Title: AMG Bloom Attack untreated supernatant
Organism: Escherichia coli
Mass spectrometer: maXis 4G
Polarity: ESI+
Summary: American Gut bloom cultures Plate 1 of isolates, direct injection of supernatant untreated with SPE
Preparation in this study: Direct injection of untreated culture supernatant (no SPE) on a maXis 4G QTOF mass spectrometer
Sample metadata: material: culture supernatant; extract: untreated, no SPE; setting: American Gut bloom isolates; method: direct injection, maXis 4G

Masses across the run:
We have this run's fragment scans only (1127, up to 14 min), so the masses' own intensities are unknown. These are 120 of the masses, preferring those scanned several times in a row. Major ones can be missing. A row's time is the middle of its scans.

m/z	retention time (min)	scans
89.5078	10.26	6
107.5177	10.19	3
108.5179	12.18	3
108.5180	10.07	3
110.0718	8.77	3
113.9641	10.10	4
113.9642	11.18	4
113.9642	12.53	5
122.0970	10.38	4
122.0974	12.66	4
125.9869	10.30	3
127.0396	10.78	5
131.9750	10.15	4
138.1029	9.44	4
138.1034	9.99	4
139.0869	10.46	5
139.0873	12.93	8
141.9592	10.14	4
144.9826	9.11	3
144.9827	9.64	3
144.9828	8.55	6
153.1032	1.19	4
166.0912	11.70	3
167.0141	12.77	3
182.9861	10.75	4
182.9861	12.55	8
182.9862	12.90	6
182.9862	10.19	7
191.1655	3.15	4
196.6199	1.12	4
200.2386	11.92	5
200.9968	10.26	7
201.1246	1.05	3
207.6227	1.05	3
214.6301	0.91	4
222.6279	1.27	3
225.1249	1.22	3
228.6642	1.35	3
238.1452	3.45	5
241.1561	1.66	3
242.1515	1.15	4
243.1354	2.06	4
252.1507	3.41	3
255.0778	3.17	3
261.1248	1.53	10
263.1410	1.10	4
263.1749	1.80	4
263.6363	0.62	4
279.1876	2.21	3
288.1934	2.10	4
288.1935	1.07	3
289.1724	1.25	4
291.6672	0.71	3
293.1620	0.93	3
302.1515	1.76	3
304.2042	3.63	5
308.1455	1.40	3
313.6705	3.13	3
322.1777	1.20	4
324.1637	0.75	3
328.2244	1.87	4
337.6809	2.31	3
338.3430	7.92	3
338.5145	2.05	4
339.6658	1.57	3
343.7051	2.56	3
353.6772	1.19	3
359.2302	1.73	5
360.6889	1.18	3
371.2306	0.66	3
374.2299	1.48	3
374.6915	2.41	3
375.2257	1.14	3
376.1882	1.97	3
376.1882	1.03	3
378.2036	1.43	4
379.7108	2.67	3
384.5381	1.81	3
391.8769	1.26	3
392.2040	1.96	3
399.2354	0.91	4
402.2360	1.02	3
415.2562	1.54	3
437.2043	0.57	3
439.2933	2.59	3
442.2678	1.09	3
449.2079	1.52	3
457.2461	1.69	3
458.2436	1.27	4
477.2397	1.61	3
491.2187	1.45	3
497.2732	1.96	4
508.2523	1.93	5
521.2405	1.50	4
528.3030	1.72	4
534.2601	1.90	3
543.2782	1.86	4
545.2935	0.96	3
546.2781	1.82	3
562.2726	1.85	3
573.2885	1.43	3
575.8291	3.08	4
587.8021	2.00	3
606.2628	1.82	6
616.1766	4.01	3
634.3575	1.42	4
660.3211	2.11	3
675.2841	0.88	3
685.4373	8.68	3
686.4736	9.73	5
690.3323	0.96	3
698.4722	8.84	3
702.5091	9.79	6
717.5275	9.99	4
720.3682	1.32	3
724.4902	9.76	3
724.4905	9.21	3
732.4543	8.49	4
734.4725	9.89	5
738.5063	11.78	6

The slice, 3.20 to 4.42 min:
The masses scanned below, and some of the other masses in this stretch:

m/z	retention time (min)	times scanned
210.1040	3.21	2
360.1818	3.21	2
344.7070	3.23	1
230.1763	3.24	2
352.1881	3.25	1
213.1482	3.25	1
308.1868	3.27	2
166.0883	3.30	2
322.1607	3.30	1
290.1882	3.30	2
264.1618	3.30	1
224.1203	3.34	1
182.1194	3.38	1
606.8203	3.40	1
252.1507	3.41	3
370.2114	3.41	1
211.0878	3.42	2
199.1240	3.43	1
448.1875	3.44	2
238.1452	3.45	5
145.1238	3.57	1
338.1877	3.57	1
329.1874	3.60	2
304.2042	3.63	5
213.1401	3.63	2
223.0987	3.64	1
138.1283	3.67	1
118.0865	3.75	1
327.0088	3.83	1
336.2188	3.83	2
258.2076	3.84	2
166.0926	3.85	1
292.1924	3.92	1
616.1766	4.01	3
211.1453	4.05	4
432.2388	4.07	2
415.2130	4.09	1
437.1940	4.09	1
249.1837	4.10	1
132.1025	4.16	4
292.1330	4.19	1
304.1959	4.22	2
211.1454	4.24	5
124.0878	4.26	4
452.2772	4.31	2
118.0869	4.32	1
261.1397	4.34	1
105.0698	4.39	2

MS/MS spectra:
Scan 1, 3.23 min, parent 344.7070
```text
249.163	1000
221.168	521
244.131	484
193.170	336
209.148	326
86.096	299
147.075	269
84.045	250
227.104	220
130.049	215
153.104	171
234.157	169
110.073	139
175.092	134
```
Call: Small ions: 86.096 C5H12N+, 84.045 C4H6NO+. No confident formula. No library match.

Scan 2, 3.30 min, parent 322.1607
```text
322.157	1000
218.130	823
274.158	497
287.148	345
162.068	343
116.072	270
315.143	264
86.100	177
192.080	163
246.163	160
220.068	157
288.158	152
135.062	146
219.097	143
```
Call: Small ions: 116.072 C5H10NO2+. No confident formula. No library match.

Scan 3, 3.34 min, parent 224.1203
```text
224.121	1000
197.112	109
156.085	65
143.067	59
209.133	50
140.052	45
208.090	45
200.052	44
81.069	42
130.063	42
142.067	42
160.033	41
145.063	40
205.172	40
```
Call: Small ions: 81.069 C6H9+. No confident formula. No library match.

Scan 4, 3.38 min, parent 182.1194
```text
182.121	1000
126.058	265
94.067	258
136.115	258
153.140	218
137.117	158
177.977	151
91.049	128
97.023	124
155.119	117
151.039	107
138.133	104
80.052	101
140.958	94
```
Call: Neutral losses: CH2O2 to 136.115. No confident formula. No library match.

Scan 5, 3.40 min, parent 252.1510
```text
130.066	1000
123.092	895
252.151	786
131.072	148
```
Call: Likely formula C16H17N3 ([M+H]+, ion C16H18N3+). Likely class: Indoles and derivatives.
Assigned peaks: m/z 123.092 C7H11N2+; m/z 130.066 C9H8N+; m/z 252.151 C16H18N3+ (precursor)

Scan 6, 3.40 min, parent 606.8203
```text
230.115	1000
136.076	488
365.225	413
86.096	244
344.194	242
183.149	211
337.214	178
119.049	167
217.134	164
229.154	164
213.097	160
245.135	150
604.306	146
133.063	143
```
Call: Small ions: 86.096 C5H12N+. No confident formula. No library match.

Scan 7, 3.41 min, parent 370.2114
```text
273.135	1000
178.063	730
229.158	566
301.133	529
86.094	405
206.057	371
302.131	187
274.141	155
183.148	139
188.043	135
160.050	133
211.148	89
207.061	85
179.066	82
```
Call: Tentative formulas, best first: C21H28N3O3+, score 0.12. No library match.

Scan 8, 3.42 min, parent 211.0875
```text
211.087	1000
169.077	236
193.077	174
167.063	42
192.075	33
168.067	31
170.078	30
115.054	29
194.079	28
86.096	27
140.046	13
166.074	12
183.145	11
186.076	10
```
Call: Likely formula C13H10N2O ([M+H]+, ion C13H11N2O+). A better scan would help confirm this.
Ranked candidates for C13H10N2O [M+H]+: 1-acetyl beta carboline, CC(=O)c1nccc2c1[nH]c1ccccc12 (0.38); 1-(9H-pyrido[3,4-b]indol-3-yl)ethanone, CC(=O)c1cc2c(cn1)[nH]c1ccccc12 (0.03); none of these (0.59)
Assigned peaks: m/z 115.054 C9H7+; m/z 169.077 C11H9N2+; m/z 193.077 C13H9N2+; m/z 211.087 C13H11N2O+ (precursor)

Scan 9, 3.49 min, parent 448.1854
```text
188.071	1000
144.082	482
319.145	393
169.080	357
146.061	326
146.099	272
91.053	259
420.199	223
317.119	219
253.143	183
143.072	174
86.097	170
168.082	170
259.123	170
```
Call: Small ions: 86.097 C5H12N+. No confident formula. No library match.

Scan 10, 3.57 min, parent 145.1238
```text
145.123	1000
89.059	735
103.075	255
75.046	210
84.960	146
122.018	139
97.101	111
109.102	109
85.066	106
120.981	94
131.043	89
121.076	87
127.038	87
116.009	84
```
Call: Neutral losses: 2 H2O to 109.102. Small ions: 97.101 C7H13+. No confident formula. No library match.

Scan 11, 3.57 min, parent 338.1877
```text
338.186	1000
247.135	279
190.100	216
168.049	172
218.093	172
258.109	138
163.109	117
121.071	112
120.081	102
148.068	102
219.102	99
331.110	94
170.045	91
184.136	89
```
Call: Best ion formula, uncertain: C20H24N3O2+. A better scan would help confirm this.

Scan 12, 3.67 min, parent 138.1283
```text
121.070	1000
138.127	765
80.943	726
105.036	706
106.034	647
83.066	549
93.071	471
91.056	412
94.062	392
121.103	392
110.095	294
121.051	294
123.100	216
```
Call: Best ion formula, uncertain: C9H16N+. Some main peaks are unassigned, so the spectrum may be mixed.

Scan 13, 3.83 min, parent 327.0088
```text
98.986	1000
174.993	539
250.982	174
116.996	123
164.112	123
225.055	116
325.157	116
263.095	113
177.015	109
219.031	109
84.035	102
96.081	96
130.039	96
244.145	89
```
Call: Best ion formula, uncertain: C15H10Cl2N2NaO+.

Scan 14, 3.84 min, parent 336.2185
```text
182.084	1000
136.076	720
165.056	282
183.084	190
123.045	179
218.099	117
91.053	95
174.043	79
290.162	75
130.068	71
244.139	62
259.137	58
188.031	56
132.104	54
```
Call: Composition C19H30NO4+; not identified further. A better scan would help confirm this. Some main peaks are unassigned, so the spectrum may be mixed.

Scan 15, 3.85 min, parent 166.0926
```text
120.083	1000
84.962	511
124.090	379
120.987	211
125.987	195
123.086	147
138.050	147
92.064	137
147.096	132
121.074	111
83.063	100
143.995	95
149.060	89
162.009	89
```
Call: Neutral losses: HNCO to 123.086. No confident formula. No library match.

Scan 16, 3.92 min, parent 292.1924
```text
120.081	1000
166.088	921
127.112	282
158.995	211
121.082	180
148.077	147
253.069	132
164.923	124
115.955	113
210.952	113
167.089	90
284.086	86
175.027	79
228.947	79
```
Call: Composition C17H26NO3+; not identified further. A better scan would help confirm this. Some main peaks are unassigned, so the spectrum may be mixed.

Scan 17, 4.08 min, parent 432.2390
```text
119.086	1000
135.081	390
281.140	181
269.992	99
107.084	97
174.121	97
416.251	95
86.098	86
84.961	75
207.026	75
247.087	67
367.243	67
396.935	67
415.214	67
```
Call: [M+NH4]+ of C24H30O6; a weak lead is Dimethyldibenzylidene sorbitol, Cc1ccc(C2OC3COC(c4ccc(C)c(C)c4)OC3C(C(O)CO)O2)cc1C or something close to it. A better scan would help confirm this.
Ranked candidates for C24H30O6 [M+NH4]+: Dimethyldibenzylidene sorbitol, Cc1ccc(C2OC3COC(c4ccc(C)c(C)c4)OC3C(C(O)CO)O2)cc1C (0.13); Cc1ccc(C2OCC(C(O)C(O)C3COC(c4ccc(C)c(C)c4)O3)O2)cc1C (0.08); CCc1ccc(C2OC3COC(c4ccc(CC)cc4)OC3C(C(O)CO)O2)cc1 (0.07); Cc1cc(C)cc(C2OC3COC(c4cc(C)cc(C)c4)OC3C(C(O)CO)O2)c1 (0.05); Cc1ccc(C2OCC(C3OC(c4ccc(C)c(C)c4)OC3C(O)CO)O2)cc1C (0.05); none of these (0.62)
Assigned peaks: m/z 119.086 C9H11+; m/z 135.081 C9H11O+; m/z 281.140 C15H21O5+; m/z 415.214 C24H31O6+

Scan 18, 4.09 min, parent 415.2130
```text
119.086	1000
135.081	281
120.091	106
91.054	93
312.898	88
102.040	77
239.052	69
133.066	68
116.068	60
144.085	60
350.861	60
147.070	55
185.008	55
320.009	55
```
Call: Elutes with scan 17, and together they fit one molecule, C24H30O6, as [M+NH4]+ there and [M+H]+ here. So this ion is probably C24H31O6+.
Assigned peaks: m/z 91.054 C7H7+; m/z 119.086 C9H11+; m/z 135.081 C9H11O+; m/z 185.008 C7H5O6+

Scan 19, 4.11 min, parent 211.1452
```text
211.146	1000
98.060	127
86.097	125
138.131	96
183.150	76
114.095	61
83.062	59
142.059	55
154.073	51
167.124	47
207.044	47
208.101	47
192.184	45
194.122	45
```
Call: Neutral losses: CO to 183.150. Small ions: 86.097 C5H12N+. No confident formula. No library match.

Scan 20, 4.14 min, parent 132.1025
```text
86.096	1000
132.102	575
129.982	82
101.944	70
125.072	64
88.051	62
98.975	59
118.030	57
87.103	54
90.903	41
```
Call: [M+H]+ of C6H13NO2; a weak lead is Leucine, CC(C)CC(N)C(=O)O or something close to it. Likely class: Carboxylic acids and derivatives. A better scan would help confirm this.
Assigned peaks: m/z 86.096 C5H12N+; m/z 132.102 C6H14NO2+ (precursor)

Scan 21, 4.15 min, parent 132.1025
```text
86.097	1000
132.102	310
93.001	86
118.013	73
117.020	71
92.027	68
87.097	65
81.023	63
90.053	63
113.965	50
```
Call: [M+H]+ of C6H13NO2; a weak lead is Leucine, CC(C)CC(N)C(=O)O or something close to it. Likely class: Carboxylic acids and derivatives. A better scan would help confirm this.
Assigned peaks: m/z 86.097 C5H12N+; m/z 132.102 C6H14NO2+ (precursor)

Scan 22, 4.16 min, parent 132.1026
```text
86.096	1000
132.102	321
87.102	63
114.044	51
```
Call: [M+H]+ of C6H13NO2; a weak lead is Leucine, CC(C)CC(N)C(=O)O or something close to it. Likely class: Carboxylic acids and derivatives.
Assigned peaks: m/z 86.096 C5H12N+; m/z 132.102 C6H14NO2+ (precursor)

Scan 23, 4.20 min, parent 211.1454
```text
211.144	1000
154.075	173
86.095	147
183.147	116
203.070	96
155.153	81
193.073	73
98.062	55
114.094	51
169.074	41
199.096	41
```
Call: Composition C11H19N2O2+; not identified further.

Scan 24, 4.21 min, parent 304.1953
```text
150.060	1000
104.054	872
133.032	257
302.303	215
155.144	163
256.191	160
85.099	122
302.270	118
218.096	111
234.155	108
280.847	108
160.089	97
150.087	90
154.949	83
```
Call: Composition C15H30NO3S+; not identified further. A better scan would help confirm this.

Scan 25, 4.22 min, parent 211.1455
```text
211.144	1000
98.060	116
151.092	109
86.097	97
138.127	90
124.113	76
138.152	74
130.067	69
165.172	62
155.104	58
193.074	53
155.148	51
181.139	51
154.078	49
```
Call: Composition C11H19N2O2+; not identified further. A better scan would help confirm this.

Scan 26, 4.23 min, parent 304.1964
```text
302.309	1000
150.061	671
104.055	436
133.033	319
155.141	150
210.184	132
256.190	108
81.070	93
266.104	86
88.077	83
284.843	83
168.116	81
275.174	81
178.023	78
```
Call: Best ion formula, uncertain: C15H30NO3S+. Some main peaks are unassigned, so the spectrum may be mixed.

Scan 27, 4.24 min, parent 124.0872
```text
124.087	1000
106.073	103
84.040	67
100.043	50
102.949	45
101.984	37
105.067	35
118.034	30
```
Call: Likely formula C6H9N3 ([M+H]+, ion C6H10N3+).

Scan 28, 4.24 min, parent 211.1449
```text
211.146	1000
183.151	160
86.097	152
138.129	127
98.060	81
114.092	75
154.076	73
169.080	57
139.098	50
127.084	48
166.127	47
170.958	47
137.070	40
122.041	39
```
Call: Small ions: 114.092 C6H12NO+, 86.097 C5H12N+. No confident formula. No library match.

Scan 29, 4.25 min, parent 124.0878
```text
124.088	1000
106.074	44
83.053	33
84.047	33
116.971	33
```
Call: Best ion formula, uncertain: C6H10N3+. A better scan would help confirm this.

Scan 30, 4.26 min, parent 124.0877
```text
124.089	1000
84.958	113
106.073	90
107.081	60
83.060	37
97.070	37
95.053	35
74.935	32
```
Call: Best ion formula, uncertain: C6H10N3+. A better scan would help confirm this.

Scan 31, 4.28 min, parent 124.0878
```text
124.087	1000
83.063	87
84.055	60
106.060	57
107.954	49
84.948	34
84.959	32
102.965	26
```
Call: Best ion formula, uncertain: C6H10N3+. A better scan would help confirm this.

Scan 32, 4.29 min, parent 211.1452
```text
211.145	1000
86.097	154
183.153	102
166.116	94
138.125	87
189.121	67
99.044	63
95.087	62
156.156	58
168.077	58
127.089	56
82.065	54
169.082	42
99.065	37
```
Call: Likely formula C11H18N2O2 ([M+H]+, ion C11H19N2O2+).

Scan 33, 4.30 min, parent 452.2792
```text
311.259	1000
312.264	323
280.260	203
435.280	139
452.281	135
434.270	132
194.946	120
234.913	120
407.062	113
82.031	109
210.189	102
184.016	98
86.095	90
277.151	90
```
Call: Fragments are those of a lysophosphatidylethanolamine. Mass fits LPE 16:1, C21H42NO7P, as [M+H]+.
Assigned peaks: m/z 184.016 C7H7NO3P+; m/z 311.259 C19H35O3+; m/z 452.281 C21H43NO7P+ (precursor)

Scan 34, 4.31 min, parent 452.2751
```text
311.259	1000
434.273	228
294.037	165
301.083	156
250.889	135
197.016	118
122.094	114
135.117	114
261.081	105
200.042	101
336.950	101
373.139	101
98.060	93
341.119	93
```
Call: Best ion formula, uncertain: C21H43NO7P+. A better scan would help confirm this.

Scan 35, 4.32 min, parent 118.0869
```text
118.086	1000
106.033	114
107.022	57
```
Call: Best ion formula, uncertain: C5H12NO2+. A better scan would help confirm this.

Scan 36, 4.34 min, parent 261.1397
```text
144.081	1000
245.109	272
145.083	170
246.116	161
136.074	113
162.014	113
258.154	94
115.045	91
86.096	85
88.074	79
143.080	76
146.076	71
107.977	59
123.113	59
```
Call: Small ions: 86.096 C5H12N+. Tentative formulas, best first: C18H17N2+, score 0.24. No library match.

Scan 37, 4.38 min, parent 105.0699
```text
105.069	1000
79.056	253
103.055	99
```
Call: Composition C8H9+; not identified further. A better scan would help confirm this.

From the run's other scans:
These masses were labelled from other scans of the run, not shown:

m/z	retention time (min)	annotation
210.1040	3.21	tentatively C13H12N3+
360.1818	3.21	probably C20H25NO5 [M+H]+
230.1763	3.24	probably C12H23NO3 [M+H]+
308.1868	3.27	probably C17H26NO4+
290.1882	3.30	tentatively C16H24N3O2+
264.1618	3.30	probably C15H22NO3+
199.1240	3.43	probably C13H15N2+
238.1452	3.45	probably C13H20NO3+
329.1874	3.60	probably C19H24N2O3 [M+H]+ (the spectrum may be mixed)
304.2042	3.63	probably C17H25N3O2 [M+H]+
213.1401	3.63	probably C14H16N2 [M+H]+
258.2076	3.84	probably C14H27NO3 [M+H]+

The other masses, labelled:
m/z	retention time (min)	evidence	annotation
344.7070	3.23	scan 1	unknown
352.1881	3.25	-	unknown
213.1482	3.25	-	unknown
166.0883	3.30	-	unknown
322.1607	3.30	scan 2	unknown
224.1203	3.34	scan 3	unknown
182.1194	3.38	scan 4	unknown
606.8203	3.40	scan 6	unknown
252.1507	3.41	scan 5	probably C16H17N3 [M+H]+
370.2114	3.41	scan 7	unknown
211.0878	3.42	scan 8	probably C13H10N2O [M+H]+
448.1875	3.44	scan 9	unknown
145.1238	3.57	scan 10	unknown
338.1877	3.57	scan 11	tentatively C20H24N3O2+
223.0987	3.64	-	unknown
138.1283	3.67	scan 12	tentatively C9H16N+ (the spectrum may be mixed)
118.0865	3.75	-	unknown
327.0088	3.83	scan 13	tentatively C15H10Cl2N2NaO+
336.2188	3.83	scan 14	probably C19H30NO4+ (the spectrum may be mixed)
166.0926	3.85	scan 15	unknown
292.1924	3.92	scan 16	probably C17H26NO3+ (the spectrum may be mixed)
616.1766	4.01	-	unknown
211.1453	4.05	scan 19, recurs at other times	unknown (perhaps background, or a peak's tail)
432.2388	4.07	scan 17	tentatively Dimethyldibenzylidene sorbitol or an isomer, C24H30O6 [M+NH4]+
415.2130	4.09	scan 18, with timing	probably [M+H]+ of the molecule that gives 432.2388 (tentatively Dimethyldibenzylidene sorbitol or an isomer)
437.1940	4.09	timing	probably [M+Na]+ of the molecule that gives 432.2388 (tentatively Dimethyldibenzylidene sorbitol or an isomer)
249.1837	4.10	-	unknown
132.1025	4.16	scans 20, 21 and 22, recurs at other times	tentatively Leucine or an isomer, C6H13NO2 [M+H]+ (perhaps background, or a peak's tail)
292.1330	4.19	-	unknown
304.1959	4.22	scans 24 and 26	probably C15H30NO3S+
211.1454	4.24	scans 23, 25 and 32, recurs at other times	probably C11H18N2O2 [M+H]+ (perhaps background, or a peak's tail)
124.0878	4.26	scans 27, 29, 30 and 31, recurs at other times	probably C6H9N3 [M+H]+ (perhaps background, or a peak's tail)
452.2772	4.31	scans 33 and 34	LPE 16:1, C21H42NO7P [M+H]+
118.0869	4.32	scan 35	tentatively C5H12NO2+
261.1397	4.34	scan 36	unknown
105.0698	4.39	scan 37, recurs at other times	probably C8H9+ (perhaps background, or a peak's tail)

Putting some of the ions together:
- At 4.07 min, 3 masses probably come from one molecule, tentatively Dimethyldibenzylidene sorbitol or an isomer (C24H30O6): 432.2388 [M+NH4]+, 415.2130 [M+H]+ and 437.1940 [M+Na]+.